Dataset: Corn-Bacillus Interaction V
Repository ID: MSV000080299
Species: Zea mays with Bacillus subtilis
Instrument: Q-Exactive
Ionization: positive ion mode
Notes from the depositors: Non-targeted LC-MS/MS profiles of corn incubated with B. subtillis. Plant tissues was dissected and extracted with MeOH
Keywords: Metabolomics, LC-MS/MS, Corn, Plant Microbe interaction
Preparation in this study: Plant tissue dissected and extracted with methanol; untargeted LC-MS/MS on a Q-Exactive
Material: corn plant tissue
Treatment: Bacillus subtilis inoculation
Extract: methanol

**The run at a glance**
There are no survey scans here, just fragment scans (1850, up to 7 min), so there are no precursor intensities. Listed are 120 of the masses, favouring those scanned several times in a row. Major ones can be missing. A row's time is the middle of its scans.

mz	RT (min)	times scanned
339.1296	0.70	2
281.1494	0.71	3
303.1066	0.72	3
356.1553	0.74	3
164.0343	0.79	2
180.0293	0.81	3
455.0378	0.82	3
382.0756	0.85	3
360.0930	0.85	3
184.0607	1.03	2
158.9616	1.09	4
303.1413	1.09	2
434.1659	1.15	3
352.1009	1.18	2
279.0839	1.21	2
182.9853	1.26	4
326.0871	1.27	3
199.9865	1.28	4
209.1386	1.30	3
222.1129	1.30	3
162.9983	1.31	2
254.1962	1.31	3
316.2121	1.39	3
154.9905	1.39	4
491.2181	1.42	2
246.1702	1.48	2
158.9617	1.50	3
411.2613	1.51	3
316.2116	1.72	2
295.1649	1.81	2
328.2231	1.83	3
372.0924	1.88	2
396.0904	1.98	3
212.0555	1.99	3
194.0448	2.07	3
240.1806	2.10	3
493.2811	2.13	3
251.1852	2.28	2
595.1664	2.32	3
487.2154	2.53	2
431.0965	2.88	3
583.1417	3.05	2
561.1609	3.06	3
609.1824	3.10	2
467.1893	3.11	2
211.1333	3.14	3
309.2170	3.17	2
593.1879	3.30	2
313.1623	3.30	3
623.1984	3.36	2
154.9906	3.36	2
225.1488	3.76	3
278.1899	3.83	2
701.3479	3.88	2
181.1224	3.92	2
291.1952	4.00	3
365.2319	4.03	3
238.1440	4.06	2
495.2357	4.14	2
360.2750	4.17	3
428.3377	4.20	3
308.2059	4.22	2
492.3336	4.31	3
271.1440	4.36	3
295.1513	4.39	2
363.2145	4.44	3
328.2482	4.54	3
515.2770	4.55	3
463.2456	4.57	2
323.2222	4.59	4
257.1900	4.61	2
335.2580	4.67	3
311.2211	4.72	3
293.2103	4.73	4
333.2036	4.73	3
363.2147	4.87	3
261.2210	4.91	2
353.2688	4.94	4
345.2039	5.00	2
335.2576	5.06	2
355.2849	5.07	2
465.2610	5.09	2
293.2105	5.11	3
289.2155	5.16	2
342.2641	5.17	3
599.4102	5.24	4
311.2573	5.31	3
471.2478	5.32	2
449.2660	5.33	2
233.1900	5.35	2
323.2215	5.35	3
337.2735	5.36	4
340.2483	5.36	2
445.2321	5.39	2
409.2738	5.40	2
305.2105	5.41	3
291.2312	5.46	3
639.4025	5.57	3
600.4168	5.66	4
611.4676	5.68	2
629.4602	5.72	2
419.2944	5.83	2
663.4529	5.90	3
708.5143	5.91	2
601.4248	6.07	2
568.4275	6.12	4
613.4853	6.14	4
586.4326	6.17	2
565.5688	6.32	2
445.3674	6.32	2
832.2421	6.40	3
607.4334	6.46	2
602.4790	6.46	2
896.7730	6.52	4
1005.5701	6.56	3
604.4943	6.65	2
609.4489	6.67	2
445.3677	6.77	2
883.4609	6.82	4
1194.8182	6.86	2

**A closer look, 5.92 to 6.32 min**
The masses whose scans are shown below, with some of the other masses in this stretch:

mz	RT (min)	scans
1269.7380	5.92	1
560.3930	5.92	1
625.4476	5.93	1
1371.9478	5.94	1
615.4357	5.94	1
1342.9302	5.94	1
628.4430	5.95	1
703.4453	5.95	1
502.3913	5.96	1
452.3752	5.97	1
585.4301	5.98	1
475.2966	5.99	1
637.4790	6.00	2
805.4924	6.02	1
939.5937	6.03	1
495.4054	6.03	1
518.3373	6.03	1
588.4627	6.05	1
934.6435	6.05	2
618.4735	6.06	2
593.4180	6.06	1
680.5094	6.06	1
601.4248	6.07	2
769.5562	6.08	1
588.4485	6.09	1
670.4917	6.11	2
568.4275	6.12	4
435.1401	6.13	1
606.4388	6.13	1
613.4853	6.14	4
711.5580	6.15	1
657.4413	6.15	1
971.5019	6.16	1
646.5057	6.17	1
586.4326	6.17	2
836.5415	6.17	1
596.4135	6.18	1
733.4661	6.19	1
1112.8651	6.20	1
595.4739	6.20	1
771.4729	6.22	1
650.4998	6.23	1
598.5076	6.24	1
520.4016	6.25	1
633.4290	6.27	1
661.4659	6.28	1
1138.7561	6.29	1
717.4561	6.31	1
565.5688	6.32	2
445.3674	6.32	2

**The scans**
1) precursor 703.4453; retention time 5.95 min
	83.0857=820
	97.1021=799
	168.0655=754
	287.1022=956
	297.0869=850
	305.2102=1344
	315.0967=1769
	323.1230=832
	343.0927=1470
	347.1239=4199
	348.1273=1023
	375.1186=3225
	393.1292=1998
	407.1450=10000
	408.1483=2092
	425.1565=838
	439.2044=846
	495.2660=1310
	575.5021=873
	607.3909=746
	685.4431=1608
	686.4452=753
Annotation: Low-mass fragments fit 97.1021 C7H13+, 83.0857 C6H11+.

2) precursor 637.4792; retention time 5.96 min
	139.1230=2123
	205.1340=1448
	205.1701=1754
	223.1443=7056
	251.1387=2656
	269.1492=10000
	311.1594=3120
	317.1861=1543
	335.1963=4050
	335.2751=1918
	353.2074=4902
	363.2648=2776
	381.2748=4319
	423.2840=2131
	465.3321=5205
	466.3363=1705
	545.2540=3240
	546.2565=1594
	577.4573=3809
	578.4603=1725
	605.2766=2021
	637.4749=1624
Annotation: Mass differences fit C2H4O2 to 577.4573. Low-mass fragments fit 139.1230 C8H15N2+. Formula candidates: C36H65N2O7+, score 0.32.

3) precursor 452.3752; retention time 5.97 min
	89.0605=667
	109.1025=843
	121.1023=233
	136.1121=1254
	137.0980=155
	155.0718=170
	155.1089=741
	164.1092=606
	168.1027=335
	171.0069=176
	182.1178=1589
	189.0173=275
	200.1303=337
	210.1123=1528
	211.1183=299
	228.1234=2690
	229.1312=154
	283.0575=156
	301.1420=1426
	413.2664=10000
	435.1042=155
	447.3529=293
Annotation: Low-mass fragments fit 136.1121 C9H14N+, 89.0605 C4H9O2+.

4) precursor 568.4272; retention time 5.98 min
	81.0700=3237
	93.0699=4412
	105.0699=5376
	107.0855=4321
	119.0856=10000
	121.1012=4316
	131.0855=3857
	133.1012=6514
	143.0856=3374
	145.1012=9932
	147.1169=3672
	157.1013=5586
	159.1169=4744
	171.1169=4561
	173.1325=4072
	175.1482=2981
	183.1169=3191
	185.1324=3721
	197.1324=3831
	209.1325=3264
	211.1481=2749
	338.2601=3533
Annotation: Low-mass fragments fit 173.1325 C13H17+, 171.1169 C13H15+, 159.1169 C12H15+, 157.1013 C12H13+, 147.1169 C11H15+, 145.1012 C11H13+, 143.0856 C11H11+, 133.1012 C10H13+, 131.0855 C10H11+, 121.1012 C9H13+, 119.0856 C9H11+, 107.0855 C8H11+, 105.0699 C8H9+, 93.0699 C7H9+, 81.0700 C6H9+. Formula candidates: C36H59NO2P+, score 0.09.

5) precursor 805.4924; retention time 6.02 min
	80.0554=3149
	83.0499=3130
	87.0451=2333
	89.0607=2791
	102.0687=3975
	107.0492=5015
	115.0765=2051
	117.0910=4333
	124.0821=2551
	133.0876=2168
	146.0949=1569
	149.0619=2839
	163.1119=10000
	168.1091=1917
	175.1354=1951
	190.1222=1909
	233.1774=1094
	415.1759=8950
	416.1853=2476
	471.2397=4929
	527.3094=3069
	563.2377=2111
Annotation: Low-mass fragments fit 83.0499 C5H7O+.

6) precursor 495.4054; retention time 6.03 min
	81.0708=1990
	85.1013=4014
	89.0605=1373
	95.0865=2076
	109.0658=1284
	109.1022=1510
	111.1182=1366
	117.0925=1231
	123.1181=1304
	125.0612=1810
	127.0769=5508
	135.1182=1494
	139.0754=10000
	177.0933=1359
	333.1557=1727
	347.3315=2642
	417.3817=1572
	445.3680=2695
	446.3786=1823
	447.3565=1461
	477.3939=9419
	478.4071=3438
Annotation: Mass differences fit H2O to 477.3939. Low-mass fragments fit 109.0658 C7H9O+, 89.0605 C4H9O2+, 85.1013 C6H13+, 81.0708 C6H9+.

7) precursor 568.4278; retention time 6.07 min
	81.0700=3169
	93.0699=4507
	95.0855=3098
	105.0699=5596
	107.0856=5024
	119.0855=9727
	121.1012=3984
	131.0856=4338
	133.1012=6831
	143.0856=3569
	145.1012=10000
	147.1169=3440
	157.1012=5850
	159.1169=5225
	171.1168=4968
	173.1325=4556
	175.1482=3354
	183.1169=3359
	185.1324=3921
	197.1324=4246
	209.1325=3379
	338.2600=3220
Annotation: Low-mass fragments fit 173.1325 C13H17+, 171.1168 C13H15+, 159.1169 C12H15+, 157.1012 C12H13+, 147.1169 C11H15+, 145.1012 C11H13+, 143.0856 C11H11+, 133.1012 C10H13+, 131.0856 C10H11+, 121.1012 C9H13+, 119.0855 C9H11+, 107.0856 C8H11+, 105.0699 C8H9+, 95.0855 C7H11+, 93.0699 C7H9+, 81.0700 C6H9+. Formula candidates: C36H59NO2P+, score 0.10.

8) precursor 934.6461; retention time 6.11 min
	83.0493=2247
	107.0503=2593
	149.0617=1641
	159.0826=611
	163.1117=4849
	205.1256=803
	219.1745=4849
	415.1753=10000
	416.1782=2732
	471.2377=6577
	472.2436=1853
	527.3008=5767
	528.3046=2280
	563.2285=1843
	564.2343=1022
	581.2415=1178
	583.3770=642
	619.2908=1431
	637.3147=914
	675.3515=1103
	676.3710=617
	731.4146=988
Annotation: Tentatively CC(C)(C)c1cc(CCC(=O)OCC(CO)(COC(=O)CCc2cc(C(C)(C)C)c(O)c(C(C)(C)C)c2)COC(=O)CCc2cc(C(C)(C)C)c(O)c(C(C)(C)C)c2)cc(C(C)(C)C)c1O (C56H84O10, [M+NH4]+).
Chance of each structure for C56H84O10 [M+NH4]+: 0.59 CC(C)(C)c1cc(CCC(=O)OCC(CO)(COC(=O)CCc2cc(C(C)(C)C)c(O)c(C(C)(C)C)c2)COC(=O)CCc2cc(C(C)(C)C)c(O)c(C(C)(C)C)c2)cc(C(C)(C)C)c1O; 0.41 other
Fragment ions: 83.0493 C5H7O+; 163.1117 C11H15O+; 219.1745 C15H23O+; 415.1753 C23H27O7+; 471.2377 C27H35O7+; 527.3008 C31H43O7+; 564.2343 C32H36O9+•; 581.2415 C32H37O10+; 583.3770 C39H51O4+

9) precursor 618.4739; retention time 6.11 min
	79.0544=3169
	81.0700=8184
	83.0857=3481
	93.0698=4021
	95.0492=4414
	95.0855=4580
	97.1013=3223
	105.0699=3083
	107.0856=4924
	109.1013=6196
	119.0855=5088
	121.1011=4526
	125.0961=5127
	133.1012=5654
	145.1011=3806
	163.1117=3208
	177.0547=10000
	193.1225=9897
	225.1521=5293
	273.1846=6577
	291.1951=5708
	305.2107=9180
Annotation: Low-mass fragments fit 145.1011 C11H13+, 133.1012 C10H13+, 121.1011 C9H13+, 119.0855 C9H11+, 109.1013 C8H13+, 107.0856 C8H11+, 105.0699 C8H9+, 97.1013 C7H13+, 95.0855 C7H11+, 93.0698 C7H9+, 83.0857 C6H11+, 81.0700 C6H9+, 79.0544 C6H7+.

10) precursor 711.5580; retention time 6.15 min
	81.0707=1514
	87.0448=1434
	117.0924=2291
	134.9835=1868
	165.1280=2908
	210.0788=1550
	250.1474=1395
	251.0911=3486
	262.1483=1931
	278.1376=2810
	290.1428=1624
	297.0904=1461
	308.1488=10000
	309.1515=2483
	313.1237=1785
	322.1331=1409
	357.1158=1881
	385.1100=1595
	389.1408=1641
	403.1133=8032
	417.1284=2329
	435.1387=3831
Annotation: Low-mass fragments fit 165.1280 C11H17O+, 87.0448 C4H7O2+, 81.0707 C6H9+.

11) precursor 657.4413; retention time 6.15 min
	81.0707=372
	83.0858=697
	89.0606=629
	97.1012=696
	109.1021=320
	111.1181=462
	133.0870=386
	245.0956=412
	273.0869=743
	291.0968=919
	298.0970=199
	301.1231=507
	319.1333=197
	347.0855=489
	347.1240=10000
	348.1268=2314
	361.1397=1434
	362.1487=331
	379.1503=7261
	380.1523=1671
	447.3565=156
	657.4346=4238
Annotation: Low-mass fragments fit 97.1012 C7H13+, 89.0606 C4H9O2+, 83.0858 C6H11+.

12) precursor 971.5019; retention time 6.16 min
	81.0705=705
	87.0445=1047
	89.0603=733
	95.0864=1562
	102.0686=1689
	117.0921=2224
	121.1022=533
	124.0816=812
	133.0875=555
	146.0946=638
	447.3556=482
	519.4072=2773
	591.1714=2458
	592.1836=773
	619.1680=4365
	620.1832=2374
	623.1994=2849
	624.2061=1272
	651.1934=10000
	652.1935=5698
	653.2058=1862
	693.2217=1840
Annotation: Low-mass fragments fit 95.0864 C7H11+, 89.0603 C4H9O2+, 87.0445 C4H7O2+, 81.0705 C6H9+.

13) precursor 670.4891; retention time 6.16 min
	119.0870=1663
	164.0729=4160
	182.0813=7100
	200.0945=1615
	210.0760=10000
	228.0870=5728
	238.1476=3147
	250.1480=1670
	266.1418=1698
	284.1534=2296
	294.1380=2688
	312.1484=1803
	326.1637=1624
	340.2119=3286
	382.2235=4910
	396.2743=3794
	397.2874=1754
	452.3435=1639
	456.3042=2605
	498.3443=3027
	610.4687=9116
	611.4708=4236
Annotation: Best ion formula, uncertain: C37H68NO9+.
Fragment ions: 182.0813 C9H12NO3+; 210.0760 C10H12NO4+; 228.0870 C10H14NO5+; 340.2119 C18H30NO5+; 382.2235 C20H32NO6+; 396.2743 C22H38NO5+; 498.3443 C27H48NO7+ (loss of C10H20O2); 610.4687 C35H64NO7+ (loss of C2H4O2)

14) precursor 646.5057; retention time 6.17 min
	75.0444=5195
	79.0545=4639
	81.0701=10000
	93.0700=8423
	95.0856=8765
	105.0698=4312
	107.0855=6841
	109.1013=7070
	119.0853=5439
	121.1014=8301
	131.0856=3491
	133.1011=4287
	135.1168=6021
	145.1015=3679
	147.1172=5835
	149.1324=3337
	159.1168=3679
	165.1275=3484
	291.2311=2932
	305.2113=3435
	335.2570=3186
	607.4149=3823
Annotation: Formula candidates: C39H68NO6+, score 0.59. Top candidate: [M+NH4]+ of C39H64O6. Under C39H68NO6+: assigned product ions: 335.2570 C21H35O3+, 305.2113 C19H29O3+, 291.2311 C19H31O2+, 165.1275 C11H17O+, 159.1168 C12H15+, 149.1324 C11H17+, 147.1172 C11H15+, 145.1015 C11H13+, 135.1168 C10H15+, 133.1011 C10H13+, 131.0856 C10H11+, 121.1014 C9H13+, 119.0853 C9H11+, 109.1013 C8H13+, 107.0855 C8H11+, 105.0698 C8H9+, 95.0856 C7H11+, 93.0700 C7H9+, 81.0701 C6H9+, 79.0545 C6H7+, 75.0444 C3H7O2+.

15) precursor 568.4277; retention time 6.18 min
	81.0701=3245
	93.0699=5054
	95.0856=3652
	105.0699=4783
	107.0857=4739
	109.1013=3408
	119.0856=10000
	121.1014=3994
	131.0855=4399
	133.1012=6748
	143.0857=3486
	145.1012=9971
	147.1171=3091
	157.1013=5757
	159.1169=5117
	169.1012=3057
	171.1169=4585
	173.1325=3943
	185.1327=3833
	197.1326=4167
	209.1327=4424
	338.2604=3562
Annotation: Low-mass fragments fit 173.1325 C13H17+, 171.1169 C13H15+, 169.1012 C13H13+, 159.1169 C12H15+, 157.1013 C12H13+, 147.1171 C11H15+, 145.1012 C11H13+, 143.0857 C11H11+, 133.1012 C10H13+, 131.0855 C10H11+, 121.1014 C9H13+, 119.0856 C9H11+, 109.1013 C8H13+, 107.0857 C8H11+, 105.0699 C8H9+, 95.0856 C7H11+, 93.0699 C7H9+, 81.0701 C6H9+. Formula candidates: C36H59NO2P+, score 0.11.

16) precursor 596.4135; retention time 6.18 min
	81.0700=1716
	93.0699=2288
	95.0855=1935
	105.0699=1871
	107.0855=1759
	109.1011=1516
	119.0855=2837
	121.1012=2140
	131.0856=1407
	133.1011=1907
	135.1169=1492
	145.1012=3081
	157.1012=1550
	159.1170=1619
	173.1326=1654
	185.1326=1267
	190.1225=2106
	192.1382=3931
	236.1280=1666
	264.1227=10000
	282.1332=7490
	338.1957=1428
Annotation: Low-mass fragments fit 173.1326 C13H17+, 159.1170 C12H15+, 157.1012 C12H13+, 145.1012 C11H13+, 135.1169 C10H15+, 133.1011 C10H13+, 131.0856 C10H11+, 121.1012 C9H13+, 119.0855 C9H11+, 109.1011 C8H13+, 107.0855 C8H11+, 105.0699 C8H9+, 95.0855 C7H11+, 93.0699 C7H9+, 81.0700 C6H9+. Formula candidates: C33H58NO8+, score 0.25.

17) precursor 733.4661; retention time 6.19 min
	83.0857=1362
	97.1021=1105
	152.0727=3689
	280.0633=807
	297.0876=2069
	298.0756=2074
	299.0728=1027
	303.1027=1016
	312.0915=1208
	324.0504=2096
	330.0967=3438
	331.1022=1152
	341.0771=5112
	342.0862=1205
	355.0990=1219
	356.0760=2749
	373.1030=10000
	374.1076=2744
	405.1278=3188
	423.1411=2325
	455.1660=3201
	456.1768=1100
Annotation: Low-mass fragments fit 97.1021 C7H13+, 83.0857 C6H11+.

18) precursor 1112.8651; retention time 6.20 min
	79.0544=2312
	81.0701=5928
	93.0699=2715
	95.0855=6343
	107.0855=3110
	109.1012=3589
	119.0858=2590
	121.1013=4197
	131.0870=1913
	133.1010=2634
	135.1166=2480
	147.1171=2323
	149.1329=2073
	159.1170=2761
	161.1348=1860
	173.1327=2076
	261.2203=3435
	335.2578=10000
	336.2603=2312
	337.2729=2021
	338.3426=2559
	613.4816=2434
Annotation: Low-mass fragments fit 173.1327 C13H17+, 159.1170 C12H15+, 149.1329 C11H17+, 147.1171 C11H15+, 135.1166 C10H15+, 133.1010 C10H13+, 121.1013 C9H13+, 119.0858 C9H11+, 109.1012 C8H13+, 107.0855 C8H11+, 95.0855 C7H11+, 93.0699 C7H9+, 81.0701 C6H9+, 79.0544 C6H7+.

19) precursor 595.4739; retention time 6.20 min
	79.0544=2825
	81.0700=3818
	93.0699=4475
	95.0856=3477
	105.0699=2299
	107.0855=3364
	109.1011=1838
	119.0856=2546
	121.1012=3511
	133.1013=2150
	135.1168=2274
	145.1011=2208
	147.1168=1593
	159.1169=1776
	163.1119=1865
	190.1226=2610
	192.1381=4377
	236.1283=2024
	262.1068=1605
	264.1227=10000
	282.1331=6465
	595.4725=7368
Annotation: Best ion formula, uncertain: C39H63O4+. This ion alone may not settle the call.
Fragment ions: 79.0544 C6H7+; 81.0700 C6H9+; 93.0699 C7H9+; 95.0856 C7H11+; 105.0699 C8H9+; 107.0855 C8H11+; 109.1011 C8H13+; 119.0856 C9H11+; 121.1012 C9H13+; 133.1013 C10H13+; 135.1168 C10H15+; 145.1011 C11H13+; 147.1168 C11H15+; 159.1169 C12H15+; 163.1119 C11H15O+; 595.4725 precursor

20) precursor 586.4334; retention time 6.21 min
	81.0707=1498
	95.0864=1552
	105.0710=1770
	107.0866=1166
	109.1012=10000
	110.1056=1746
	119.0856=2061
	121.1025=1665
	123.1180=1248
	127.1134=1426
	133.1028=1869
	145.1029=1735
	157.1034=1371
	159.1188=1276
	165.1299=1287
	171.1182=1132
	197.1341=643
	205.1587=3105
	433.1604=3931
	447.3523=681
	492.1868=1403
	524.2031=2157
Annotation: Best ion formula, uncertain: C32H60NO8+. This scan alone may not settle the call.

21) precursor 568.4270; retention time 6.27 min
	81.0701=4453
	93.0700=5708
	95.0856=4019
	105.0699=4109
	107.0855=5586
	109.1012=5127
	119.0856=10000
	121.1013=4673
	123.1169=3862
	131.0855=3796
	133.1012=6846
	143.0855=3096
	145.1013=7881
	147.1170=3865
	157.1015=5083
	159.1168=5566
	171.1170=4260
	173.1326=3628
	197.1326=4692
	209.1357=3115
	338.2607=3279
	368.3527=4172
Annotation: Low-mass fragments fit 173.1326 C13H17+, 171.1170 C13H15+, 159.1168 C12H15+, 157.1015 C12H13+, 147.1170 C11H15+, 145.1013 C11H13+, 143.0855 C11H11+, 133.1012 C10H13+, 131.0855 C10H11+, 123.1169 C9H15+, 121.1013 C9H13+, 119.0856 C9H11+, 109.1012 C8H13+, 107.0855 C8H11+, 105.0699 C8H9+, 95.0856 C7H11+, 93.0700 C7H9+, 81.0701 C6H9+. Formula candidates: C36H59NO2P+, score 0.09.

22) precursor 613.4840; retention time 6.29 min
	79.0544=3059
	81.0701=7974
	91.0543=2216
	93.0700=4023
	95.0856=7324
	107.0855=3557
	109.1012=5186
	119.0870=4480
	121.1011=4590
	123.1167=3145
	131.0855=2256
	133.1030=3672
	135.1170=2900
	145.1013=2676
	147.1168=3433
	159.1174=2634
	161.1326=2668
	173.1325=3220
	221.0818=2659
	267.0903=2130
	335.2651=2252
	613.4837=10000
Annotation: Best ion formula, uncertain: C39H65O5+.
Fragment ions: 79.0544 C6H7+; 81.0701 C6H9+; 91.0543 C7H7+; 93.0700 C7H9+; 95.0856 C7H11+; 107.0855 C8H11+; 109.1012 C8H13+; 121.1011 C9H13+; 123.1167 C9H15+; 131.0855 C10H11+; 135.1170 C10H15+; 145.1013 C11H13+; 147.1168 C11H15+; 159.1174 C12H15+; 161.1326 C12H17+; 173.1325 C13H17+; 221.0818 C12H13O4+; 613.4837 precursor

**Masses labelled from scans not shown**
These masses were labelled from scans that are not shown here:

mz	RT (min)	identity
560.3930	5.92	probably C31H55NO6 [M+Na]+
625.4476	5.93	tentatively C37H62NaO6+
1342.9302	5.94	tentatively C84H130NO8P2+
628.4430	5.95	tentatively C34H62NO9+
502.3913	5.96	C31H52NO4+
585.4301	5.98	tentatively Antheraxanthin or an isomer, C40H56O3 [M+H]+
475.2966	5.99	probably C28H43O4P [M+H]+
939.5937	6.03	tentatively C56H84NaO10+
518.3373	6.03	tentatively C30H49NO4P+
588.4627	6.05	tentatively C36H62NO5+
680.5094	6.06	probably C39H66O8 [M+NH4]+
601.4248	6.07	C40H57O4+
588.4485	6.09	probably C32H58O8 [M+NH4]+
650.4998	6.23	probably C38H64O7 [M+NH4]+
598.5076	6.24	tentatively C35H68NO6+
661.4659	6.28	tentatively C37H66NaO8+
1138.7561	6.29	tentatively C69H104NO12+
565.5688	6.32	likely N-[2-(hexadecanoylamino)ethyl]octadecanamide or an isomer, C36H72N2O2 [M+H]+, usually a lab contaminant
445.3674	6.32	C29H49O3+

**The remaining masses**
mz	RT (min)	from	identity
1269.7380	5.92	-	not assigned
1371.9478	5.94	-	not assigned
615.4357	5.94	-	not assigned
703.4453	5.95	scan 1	not assigned
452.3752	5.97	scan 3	not assigned
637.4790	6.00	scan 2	not assigned
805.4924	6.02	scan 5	not assigned
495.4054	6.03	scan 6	not assigned
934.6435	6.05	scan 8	tentatively CC(C)(C)c1cc(CCC(=O)OCC(CO)(COC(=O)CCc2cc(C(C)(C)C)c(O)c(C(C)(C)C)c2)COC(=O)CCc2cc(C(C)(C)C)c(O)c(C(C)(C)C)c2)cc(C(C)(C)C)c1O, C56H84O10 [M+NH4]+, usually a lab contaminant
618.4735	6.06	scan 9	not assigned
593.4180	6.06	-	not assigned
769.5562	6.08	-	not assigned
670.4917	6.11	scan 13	tentatively C37H68NO9+
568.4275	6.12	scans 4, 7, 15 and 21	not assigned
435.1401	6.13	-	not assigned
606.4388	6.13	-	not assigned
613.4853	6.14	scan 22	tentatively C39H65O5+
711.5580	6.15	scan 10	not assigned
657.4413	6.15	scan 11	not assigned
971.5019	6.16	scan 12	not assigned
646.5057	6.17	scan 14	not assigned
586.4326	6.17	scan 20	tentatively C32H60NO8+
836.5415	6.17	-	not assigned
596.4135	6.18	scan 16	not assigned
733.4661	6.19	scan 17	not assigned
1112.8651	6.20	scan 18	not assigned
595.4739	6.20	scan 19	tentatively C39H63O4+
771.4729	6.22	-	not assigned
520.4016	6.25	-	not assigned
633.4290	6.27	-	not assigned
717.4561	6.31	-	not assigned